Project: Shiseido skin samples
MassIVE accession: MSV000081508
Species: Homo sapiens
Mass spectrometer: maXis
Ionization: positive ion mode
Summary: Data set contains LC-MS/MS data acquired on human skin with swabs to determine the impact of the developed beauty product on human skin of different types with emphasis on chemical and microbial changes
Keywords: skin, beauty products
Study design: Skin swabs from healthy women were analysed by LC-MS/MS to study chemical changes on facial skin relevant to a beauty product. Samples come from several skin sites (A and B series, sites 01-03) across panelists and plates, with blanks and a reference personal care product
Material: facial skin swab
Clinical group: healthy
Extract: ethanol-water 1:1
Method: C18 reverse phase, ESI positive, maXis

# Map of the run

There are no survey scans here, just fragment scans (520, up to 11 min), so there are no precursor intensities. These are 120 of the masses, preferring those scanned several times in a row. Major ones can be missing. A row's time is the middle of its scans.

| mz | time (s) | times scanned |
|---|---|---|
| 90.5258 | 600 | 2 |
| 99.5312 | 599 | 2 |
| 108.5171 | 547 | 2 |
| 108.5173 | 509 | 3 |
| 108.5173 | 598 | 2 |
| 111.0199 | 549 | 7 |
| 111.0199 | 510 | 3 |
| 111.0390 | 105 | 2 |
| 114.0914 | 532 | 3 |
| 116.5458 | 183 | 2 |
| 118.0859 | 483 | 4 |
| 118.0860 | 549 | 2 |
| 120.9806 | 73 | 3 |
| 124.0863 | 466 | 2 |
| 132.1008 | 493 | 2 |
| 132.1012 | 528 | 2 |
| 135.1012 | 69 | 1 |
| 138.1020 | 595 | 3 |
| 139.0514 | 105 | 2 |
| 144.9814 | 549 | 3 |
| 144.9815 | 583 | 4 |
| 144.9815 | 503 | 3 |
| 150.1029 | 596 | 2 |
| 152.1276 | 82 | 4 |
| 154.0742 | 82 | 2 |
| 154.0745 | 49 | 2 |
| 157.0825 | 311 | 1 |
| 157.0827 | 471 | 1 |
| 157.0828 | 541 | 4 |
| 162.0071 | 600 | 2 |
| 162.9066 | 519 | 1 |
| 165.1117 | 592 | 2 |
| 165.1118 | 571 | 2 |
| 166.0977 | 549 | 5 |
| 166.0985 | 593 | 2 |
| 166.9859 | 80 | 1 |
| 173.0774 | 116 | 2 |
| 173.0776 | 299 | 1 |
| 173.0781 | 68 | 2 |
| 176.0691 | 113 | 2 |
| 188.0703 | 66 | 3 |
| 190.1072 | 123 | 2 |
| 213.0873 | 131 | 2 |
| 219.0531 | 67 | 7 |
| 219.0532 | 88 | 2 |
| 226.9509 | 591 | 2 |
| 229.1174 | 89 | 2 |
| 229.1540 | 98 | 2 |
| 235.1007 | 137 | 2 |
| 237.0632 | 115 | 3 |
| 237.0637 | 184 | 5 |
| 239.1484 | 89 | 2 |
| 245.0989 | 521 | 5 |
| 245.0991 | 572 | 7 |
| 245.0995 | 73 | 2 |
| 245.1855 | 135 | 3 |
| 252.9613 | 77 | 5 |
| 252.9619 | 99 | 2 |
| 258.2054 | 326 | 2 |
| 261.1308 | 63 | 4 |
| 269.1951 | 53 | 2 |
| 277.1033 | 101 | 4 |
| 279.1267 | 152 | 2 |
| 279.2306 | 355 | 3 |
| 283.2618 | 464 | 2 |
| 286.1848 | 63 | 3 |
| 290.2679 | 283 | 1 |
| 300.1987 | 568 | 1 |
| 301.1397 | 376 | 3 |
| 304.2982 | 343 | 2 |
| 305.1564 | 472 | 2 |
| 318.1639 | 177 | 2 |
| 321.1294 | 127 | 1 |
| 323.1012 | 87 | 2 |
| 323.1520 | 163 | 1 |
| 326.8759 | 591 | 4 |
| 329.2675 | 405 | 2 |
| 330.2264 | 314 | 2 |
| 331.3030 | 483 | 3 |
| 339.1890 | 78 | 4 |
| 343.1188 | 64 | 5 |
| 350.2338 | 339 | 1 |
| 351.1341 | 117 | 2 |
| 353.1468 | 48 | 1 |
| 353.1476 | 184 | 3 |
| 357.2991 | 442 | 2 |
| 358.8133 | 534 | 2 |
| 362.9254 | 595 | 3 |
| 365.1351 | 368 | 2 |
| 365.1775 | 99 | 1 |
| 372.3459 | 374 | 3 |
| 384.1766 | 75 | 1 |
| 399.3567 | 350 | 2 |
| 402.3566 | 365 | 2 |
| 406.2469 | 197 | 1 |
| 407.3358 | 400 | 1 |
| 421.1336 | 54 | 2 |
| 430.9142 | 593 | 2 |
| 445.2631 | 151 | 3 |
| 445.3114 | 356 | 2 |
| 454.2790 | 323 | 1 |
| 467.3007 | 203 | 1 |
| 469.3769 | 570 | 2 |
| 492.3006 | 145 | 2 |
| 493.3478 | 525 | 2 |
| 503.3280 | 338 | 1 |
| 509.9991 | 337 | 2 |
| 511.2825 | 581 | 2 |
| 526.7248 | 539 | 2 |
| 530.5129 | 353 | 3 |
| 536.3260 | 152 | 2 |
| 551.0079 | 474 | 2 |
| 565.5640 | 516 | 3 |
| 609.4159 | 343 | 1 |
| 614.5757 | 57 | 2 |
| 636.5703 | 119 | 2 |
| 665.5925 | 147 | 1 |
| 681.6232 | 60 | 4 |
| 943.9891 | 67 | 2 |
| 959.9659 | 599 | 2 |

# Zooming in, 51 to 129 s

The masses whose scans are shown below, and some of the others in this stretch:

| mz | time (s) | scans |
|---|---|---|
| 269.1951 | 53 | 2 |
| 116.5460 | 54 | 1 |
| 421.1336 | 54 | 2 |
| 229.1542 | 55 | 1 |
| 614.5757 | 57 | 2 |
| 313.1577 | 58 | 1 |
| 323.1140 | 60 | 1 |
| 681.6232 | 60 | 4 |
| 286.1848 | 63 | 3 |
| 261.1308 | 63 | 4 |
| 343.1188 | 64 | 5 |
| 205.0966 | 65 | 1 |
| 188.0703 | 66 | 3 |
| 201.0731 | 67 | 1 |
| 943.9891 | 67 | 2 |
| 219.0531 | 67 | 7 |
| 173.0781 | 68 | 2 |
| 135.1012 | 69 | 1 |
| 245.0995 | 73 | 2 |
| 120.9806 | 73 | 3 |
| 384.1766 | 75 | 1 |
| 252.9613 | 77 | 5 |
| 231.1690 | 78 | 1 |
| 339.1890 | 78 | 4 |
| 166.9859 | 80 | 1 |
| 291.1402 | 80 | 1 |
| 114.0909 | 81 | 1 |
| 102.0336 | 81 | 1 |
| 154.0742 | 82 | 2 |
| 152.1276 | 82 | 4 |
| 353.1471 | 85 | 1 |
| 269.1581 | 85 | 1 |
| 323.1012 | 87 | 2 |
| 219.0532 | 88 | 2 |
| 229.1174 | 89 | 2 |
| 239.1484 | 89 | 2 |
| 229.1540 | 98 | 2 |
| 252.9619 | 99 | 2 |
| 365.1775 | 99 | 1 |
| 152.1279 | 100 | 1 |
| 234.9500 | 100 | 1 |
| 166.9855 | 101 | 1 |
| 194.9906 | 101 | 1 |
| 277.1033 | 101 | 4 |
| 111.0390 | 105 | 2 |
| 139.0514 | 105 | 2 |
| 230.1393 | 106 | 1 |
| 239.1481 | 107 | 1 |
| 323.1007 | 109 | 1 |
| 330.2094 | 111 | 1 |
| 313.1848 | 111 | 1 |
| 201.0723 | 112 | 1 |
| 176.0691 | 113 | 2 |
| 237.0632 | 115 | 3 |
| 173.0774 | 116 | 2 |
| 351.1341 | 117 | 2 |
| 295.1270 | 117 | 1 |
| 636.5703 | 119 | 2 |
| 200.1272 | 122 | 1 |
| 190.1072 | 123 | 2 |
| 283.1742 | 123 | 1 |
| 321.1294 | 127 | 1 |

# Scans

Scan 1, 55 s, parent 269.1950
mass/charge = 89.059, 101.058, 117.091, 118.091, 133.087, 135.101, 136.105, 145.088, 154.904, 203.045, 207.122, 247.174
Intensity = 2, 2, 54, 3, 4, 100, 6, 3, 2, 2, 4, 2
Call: Composition C12H29O6+; not identified further. Confidence 0.97.
Peak formulas, by exact mass:
- 117.091: C6H13O2+
- 133.087: C6H13O3+
- 135.101: C6H15O3+

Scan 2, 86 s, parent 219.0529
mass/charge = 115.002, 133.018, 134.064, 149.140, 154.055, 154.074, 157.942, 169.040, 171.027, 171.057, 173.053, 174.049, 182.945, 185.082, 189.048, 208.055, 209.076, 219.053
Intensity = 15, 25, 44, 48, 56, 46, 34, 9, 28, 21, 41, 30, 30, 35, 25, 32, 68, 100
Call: Reads as calcium adduct ion (CaC7H15O5+). This scan alone may not settle the call. Confidence 0.88.

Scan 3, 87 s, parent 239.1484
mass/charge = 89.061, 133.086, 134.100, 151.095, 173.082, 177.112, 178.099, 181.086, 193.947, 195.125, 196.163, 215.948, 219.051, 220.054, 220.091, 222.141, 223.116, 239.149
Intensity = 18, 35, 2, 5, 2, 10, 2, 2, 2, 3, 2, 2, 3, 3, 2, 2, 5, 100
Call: Likely pentaethylene glycol, OCCOCCOCCOCCOCCO (C10H22O6, [M+H]+). Confidence 0.84. Class: Organooxygen compounds.
Possible structures for C10H22O6 [M+H]+ (probability):
- pentaethylene glycol, OCCOCCOCCOCCOCCO: 0.84
- none of these: 0.16
Peak formulas, by exact mass:
- 89.061: C4H9O2+
- 133.086: C6H13O3+
- 173.082: C8H13O4+
- 177.112: C8H17O4+ (loss of C2H6O2)
- 195.125: C8H19O5+ (loss of C2H4O)
- 223.116: C9H19O6+ (loss of CH4)
- 239.149: precursor

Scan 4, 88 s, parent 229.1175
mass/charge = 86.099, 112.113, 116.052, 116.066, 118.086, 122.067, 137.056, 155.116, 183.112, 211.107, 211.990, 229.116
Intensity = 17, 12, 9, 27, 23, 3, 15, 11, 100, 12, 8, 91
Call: [M+H]+ of C10H16N2O4; a weak lead is Pyroglutamylvaline, CC(C)C(NC(=O)C1CCC(=O)N1)C(=O)O or something close to it. Confidence 0.50. Class: Carboxylic acids and derivatives.
Possible structures for C10H16N2O4 [M+H]+ (probability):
- Pyroglutamylvaline, CC(C)C(NC(=O)C1CCC(=O)N1)C(=O)O: 0.30
- 3-(3,6-dioxo-5-propan-2-ylpiperazin-2-yl)propanoic acid, CC(C)C1NC(=O)C(CCC(=O)O)NC1=O: 0.11
- none of these: 0.59
Peak formulas, by exact mass:
- 112.113: C7H14N+
- 118.086: C5H12NO2+
- 137.056: C3H9N2O4+ (loss of C7H8)
- 183.112: C9H15N2O2+ (loss of CH2O2)
- 211.107: C10H15N2O3+ (loss of H2O)
- 229.116: precursor

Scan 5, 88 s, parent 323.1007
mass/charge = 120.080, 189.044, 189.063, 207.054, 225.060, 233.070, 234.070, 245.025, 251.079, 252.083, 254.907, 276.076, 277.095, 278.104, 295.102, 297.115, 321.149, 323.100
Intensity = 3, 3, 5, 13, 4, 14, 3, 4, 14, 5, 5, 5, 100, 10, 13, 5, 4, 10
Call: Best ion formula, uncertain: C18H15N2O4+. This scan alone may not settle the call. Confidence 0.68.
Peak formulas, by exact mass:
- 207.054: C13H7N2O+
- 233.070: C15H9N2O+ (loss of C3H6O3)
- 251.079: C15H11N2O2+ (loss of C3H4O2)
- 277.095: C17H13N2O2+ (loss of CH2O2)
- 323.100: precursor

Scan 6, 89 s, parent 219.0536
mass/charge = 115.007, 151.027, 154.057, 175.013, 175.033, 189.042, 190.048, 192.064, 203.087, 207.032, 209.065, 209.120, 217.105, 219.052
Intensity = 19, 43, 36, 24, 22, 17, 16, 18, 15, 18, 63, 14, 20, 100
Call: Reads as calcium adduct ion (CaC7H15O5+). This scan alone may not settle the call. Confidence 0.94.

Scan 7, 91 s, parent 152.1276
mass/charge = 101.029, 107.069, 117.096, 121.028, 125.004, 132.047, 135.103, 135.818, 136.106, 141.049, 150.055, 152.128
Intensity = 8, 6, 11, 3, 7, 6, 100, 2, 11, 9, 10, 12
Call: Ion C6H18NO3+, likely [M+NH4]+ of C6H14O3; structure open. This scan alone may not settle the call. Confidence 0.91.
Possible structures for C6H14O3 [M+NH4]+ (probability):
- 1,1'-oxydi-2-propanol, CC(O)COCC(C)O: 0.12
- 2-(2-Ethoxyethoxy)ethanol, CCOCCOCCO: 0.09
- none of these: 0.79
Peak formulas, by exact mass:
- 107.069: C4H11O3+ (loss of C2H7N)
- 135.103: C6H15O3+ (loss of NH3)
- 152.128: precursor

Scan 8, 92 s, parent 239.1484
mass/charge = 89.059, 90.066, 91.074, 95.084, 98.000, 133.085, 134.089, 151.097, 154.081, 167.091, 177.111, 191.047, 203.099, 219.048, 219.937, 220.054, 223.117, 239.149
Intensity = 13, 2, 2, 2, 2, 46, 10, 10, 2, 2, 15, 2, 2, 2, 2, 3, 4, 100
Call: Likely pentaethylene glycol, OCCOCCOCCOCCOCCO (C10H22O6, [M+H]+). Confidence 0.86. Class: Organooxygen compounds.
Possible structures for C10H22O6 [M+H]+ (probability):
- pentaethylene glycol, OCCOCCOCCOCCOCCO: 0.86
- none of these: 0.14
Peak formulas, by exact mass:
- 89.059: C4H9O2+
- 91.074: C4H11O2+
- 133.085: C6H13O3+
- 151.097: C6H15O4+ (loss of C4H8O2)
- 177.111: C8H17O4+ (loss of C2H6O2)
- 223.117: C9H19O6+ (loss of CH4)
- 239.149: precursor

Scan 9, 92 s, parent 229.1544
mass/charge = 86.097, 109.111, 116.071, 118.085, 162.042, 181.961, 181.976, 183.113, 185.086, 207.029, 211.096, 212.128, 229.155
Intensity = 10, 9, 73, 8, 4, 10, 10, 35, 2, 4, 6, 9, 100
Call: Ion C11H21N2O3+, likely [M+H]+ of C11H20N2O3; structure open. Confidence 0.91. Class: Carboxylic acids and derivatives.
Possible structures for C11H20N2O3 [M+H]+ (probability):
- H-Ile-Pro-OH, CCC(C)C(N)C(=O)N1CCCC1C(=O)O: 0.19
- Leucylproline, CC(C)CC(N)C(=O)N1CCCC1C(=O)O: 0.10
- none of these: 0.71
Peak formulas, by exact mass:
- 86.097: C5H12N+
- 116.071: C5H10NO2+
- 118.085: C5H12NO2+
- 183.113: C9H15N2O2+ (loss of C2H6O)
- 212.128: C11H18NO3+ (loss of NH3)
- 229.155: precursor

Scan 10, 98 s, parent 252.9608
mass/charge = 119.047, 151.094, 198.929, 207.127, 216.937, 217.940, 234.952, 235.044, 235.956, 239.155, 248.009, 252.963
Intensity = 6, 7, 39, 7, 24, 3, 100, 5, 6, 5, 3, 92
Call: Likely inorganic or metal-containing ion. Confidence 0.80.

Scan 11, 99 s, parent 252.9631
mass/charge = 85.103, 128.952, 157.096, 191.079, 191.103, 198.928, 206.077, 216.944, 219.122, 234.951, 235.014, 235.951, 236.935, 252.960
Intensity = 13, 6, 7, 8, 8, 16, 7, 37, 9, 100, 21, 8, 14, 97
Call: Likely inorganic or metal-containing ion. Confidence 0.80.

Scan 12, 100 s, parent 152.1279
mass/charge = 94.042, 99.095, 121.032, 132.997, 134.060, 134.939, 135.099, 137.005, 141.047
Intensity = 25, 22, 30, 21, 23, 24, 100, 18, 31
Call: Best ion formula, uncertain: C6H18NO3+. This scan alone may not settle the call. Some main peaks are unassigned, so the spectrum may be mixed.

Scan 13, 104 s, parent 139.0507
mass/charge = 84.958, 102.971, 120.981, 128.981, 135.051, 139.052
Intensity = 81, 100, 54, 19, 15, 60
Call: Likely inorganic or metal-containing ion. This scan alone may not settle the call. Confidence 0.76.

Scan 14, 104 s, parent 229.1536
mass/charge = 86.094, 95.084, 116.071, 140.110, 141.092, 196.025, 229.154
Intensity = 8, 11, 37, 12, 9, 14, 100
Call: Ion C11H21N2O3+, likely [M+H]+ of C11H20N2O3; structure open. This scan alone may not settle the call. Confidence 0.92.
Peak formulas, by exact mass:
- 116.071: C5H10NO2+
- 141.092: C8H13O2+ (loss of C3H8N2O)
- 229.154: precursor

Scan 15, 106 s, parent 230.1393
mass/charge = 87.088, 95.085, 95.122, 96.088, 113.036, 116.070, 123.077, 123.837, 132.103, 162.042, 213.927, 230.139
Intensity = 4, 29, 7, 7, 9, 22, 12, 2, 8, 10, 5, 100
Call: Best ion formula, uncertain: C11H20NO4+. Confidence 0.53.
Peak formulas, by exact mass:
- 95.085: C7H11+
- 116.070: C5H10NO2+
- 132.103: C6H14NO2+ (loss of C5H6O2)
- 230.139: precursor

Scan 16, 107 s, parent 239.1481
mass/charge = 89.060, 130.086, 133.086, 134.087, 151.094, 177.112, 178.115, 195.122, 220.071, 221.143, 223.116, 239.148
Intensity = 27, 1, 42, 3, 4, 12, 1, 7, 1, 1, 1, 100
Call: Likely pentaethylene glycol, OCCOCCOCCOCCOCCO (C10H22O6, [M+H]+). Confidence 0.88. Class: Organooxygen compounds.
Possible structures for C10H22O6 [M+H]+ (probability):
- pentaethylene glycol, OCCOCCOCCOCCOCCO: 0.88
- none of these: 0.12
Peak formulas, by exact mass:
- 89.060: C4H9O2+
- 133.086: C6H13O3+
- 177.112: C8H17O4+ (loss of C2H6O2)
- 195.122: C8H19O5+ (loss of C2H4O)
- 239.148: precursor

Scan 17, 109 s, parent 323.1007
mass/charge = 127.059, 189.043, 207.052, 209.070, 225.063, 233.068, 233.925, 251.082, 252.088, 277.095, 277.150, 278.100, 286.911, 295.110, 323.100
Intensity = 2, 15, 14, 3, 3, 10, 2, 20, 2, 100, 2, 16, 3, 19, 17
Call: Precursor loses CH2O2 to 277.095. Ranked ion formulas (unconfirmed): C16H16N2NaO4+ 0.11. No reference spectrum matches.

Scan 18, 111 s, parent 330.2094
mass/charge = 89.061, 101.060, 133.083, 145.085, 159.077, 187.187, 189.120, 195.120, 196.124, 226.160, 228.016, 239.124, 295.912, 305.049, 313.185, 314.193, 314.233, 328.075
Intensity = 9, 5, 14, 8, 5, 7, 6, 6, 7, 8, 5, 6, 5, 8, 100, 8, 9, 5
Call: Precursor loses NH3 to 313.185. Low-mass fragments fit 89.061 C4H9O2+. Ranked ion formulas (unconfirmed): C17H32NO3S+ 0.38. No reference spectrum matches.

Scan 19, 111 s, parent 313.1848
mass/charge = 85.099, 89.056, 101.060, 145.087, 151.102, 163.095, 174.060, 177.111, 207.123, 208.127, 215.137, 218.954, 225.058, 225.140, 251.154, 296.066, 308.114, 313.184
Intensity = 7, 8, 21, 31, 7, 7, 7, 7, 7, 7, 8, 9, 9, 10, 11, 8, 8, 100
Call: Best ion formula, uncertain: C13H29O8+.

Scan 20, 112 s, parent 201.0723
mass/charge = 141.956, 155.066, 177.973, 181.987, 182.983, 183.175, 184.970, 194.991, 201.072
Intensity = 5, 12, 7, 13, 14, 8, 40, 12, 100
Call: Likely inorganic or metal-containing ion. This scan alone may not settle the call. Confidence 0.74.

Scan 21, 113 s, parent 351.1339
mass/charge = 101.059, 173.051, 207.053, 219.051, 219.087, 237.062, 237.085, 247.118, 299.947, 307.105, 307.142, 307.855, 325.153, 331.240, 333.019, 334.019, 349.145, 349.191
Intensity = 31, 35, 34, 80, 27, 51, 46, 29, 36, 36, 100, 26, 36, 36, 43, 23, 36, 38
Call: Precursor loses CO2 to 307.142. Formula: undetermined. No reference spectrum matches.

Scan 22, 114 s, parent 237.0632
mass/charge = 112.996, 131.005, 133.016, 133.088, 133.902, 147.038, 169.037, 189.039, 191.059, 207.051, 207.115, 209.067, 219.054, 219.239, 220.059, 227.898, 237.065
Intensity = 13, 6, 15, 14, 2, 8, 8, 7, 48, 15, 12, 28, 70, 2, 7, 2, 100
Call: Best ion formula, uncertain: C14H9N2O2+. This scan alone may not settle the call. Confidence 0.87.
Peak formulas, by exact mass:
- 191.059: C13H7N2+ (loss of CH2O2)
- 237.065: precursor

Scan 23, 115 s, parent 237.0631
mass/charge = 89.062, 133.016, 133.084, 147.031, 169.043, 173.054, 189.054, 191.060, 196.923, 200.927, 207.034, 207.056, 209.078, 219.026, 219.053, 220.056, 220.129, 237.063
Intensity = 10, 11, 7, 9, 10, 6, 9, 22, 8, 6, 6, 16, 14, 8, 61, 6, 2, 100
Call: Best ion formula, uncertain: C14H9N2O2+. This scan alone may not settle the call.

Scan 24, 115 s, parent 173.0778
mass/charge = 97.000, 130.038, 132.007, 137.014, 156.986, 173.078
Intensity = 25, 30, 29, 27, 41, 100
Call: Best ion formula, uncertain: C6H14NaO4+. Another ion of the same compound would help confirm this. Some main peaks are unassigned, so the spectrum may be mixed.

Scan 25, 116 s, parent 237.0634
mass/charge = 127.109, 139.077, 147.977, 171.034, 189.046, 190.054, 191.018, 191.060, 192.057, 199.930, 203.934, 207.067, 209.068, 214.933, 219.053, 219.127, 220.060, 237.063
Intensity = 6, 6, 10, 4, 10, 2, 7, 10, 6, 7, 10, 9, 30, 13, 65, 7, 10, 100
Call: Best ion formula, uncertain: C14H9N2O2+. This scan alone may not settle the call.

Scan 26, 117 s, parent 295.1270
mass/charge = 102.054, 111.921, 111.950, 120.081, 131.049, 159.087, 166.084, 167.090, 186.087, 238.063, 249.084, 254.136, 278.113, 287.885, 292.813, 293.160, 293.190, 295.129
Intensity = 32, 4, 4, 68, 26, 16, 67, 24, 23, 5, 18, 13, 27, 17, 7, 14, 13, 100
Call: [M+H]+ of C14H18N2O5; a weak lead is Glutamylphenylalanine, NC(CCC(=O)NC(Cc1ccccc1)C(=O)O)C(=O)O or something close to it. Confidence 0.60.
Possible structures for C14H18N2O5 [M+H]+ (probability):
- Glutamylphenylalanine, NC(CCC(=O)NC(Cc1ccccc1)C(=O)O)C(=O)O: 0.39
- 4-amino-4-[(1-carboxy-2-phenylethyl)carbamoyl]butanoic acid, NC(CCC(=O)O)C(=O)NC(Cc1ccccc1)C(=O)O: 0.10
- CC(=O)NC(CO)C(=O)NC(Cc1ccccc1)C(=O)O: 0.04
- COC(=O)C(CN)C(=O)NC(Cc1ccccc1)C(=O)O: 0.03
- none of these: 0.44
Peak formulas, by exact mass:
- 102.054: C4H8NO2+
- 120.081: C8H10N+
- 131.049: C9H7O+
- 295.129: precursor

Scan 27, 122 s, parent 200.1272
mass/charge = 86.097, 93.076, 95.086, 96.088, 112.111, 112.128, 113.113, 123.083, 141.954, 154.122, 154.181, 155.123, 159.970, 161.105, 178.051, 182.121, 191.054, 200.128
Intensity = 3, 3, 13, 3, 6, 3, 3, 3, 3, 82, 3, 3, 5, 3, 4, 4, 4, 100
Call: Composition C10H18NO3+; not identified further. This scan alone may not settle the call. Confidence 0.97.
Peak formulas, by exact mass:
- 86.097: C5H12N+
- 95.086: C7H11+
- 112.111: C7H14N+ (loss of C3H4O3)
- 154.122: C9H16NO+ (loss of CH2O2)
- 200.128: precursor

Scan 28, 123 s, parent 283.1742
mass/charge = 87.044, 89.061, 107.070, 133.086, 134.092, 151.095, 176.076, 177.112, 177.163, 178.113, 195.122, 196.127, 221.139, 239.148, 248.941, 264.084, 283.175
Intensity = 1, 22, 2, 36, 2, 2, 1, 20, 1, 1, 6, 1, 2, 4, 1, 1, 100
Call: Level 2: Hexaethylene glycol | C12H26O7 | [M+H]+ | OCCOCCOCCOCCOCCOCCO.
Peak formulas, by exact mass:
- 87.044: C4H7O2+
- 89.061: C4H9O2+
- 133.086: C6H13O3+
- 151.095: C6H15O4+
- 177.112: C8H17O4+
- 195.122: C8H19O5+ (loss of C4H8O2)
- 239.148: C10H23O6+ (loss of C2H4O)
- 283.175: precursor

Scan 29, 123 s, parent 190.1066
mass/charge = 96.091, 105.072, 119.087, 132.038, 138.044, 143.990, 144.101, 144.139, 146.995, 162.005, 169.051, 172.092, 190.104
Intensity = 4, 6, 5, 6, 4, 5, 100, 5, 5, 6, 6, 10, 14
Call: Composition C8H16NO4+; not identified further. Confidence 0.98. Class: Carboxylic acids and derivatives.
Peak formulas, by exact mass:
- 144.101: C7H14NO2+ (loss of CH2O2)

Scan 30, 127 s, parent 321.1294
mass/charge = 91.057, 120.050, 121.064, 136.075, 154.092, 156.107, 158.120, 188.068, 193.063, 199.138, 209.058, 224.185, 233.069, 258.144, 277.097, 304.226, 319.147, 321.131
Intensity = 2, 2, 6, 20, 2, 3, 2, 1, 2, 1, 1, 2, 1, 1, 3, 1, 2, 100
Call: Appears at about the same time as scan 28, and the two masses fit one molecule, C12H26O7, as [M+H]+ there and [M+K]+ here. Going by this scan only: Formula: undetermined. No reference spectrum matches.

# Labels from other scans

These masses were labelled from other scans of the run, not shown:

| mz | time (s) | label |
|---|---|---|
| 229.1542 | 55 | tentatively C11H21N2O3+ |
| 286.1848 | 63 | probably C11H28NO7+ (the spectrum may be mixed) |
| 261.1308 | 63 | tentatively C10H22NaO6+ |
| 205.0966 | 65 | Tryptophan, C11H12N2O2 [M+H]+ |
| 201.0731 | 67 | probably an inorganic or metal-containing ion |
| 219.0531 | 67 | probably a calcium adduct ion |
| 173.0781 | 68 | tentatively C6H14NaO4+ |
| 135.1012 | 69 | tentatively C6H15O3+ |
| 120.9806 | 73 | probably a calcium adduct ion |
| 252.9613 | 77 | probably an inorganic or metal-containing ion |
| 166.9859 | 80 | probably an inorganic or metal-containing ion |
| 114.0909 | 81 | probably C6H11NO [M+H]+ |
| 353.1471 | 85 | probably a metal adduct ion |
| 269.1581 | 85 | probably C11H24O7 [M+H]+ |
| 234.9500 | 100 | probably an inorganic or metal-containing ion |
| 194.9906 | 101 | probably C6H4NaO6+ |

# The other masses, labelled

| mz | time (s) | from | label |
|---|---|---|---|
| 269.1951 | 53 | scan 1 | C12H29O6+ |
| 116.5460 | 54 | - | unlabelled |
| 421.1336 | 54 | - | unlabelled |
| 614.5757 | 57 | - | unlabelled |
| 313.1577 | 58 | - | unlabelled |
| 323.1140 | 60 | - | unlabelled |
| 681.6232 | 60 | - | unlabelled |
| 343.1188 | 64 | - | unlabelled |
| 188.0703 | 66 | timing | probably [M+H-NH3]+ of the molecule that gives 205.0966 (Tryptophan) |
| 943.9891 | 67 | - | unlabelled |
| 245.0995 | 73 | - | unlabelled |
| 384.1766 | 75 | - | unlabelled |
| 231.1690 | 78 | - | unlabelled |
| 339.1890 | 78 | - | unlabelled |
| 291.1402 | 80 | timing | probably [M+Na]+ of the molecule that gives 269.1581 (C11H24O7) |
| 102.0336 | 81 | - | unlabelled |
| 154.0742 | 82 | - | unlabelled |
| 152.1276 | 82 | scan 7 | probably C6H14O3 [M+NH4]+ |
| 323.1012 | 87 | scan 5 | tentatively C18H15N2O4+ |
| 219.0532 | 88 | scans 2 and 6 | probably a calcium adduct ion |
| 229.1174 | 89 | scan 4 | tentatively Pyroglutamylvaline or an isomer, C10H16N2O4 [M+H]+ |
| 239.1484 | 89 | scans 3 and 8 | likely pentaethylene glycol, C10H22O6 [M+H]+, usually a lab contaminant |
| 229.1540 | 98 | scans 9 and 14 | probably C11H20N2O3 [M+H]+ |
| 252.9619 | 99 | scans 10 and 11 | probably an inorganic or metal-containing ion |
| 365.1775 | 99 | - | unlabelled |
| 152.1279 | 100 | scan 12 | tentatively C6H18NO3+ (the spectrum may be mixed) |
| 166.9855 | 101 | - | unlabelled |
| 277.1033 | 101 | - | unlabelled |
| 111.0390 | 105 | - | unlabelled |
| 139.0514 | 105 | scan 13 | probably an inorganic or metal-containing ion |
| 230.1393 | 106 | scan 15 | tentatively C11H20NO4+ |
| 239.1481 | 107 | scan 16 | likely pentaethylene glycol, C10H22O6 [M+H]+, usually a lab contaminant |
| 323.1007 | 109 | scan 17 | unlabelled |
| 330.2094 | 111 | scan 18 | unlabelled |
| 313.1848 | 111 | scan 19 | tentatively C13H29O8+ |
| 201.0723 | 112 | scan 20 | probably an inorganic or metal-containing ion |
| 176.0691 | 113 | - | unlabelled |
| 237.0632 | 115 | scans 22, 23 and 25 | tentatively C14H9N2O2+ |
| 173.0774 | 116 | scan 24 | tentatively C6H14NaO4+ (the spectrum may be mixed) |
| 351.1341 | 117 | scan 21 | unlabelled |
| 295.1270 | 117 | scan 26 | tentatively Glutamylphenylalanine or an isomer, C14H18N2O5 [M+H]+ |
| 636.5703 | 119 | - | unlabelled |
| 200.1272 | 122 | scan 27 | probably C10H18NO3+ |
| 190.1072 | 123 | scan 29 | C8H16NO4+ |
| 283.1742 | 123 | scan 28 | putatively Hexaethylene glycol, C12H26O7 [M+H]+, usually a lab contaminant |
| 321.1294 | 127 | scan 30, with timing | probably [M+K]+ of the molecule that gives 283.1742 (putatively Hexaethylene glycol), usually a lab contaminant |

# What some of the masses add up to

- At 65 s, 2 masses probably come from one molecule, Tryptophan (C11H12N2O2): 205.0966 [M+H]+ and 188.0703 [M+H-NH3]+.
- At 85 s, 2 masses probably come from one molecule, C11H24O7: 269.1581 [M+H]+ and 291.1402 [M+Na]+.
- At 123 s, 2 masses probably come from one molecule, putatively Hexaethylene glycol (C12H26O7), usually a lab contaminant: 283.1742 [M+H]+ and 321.1294 [M+K]+.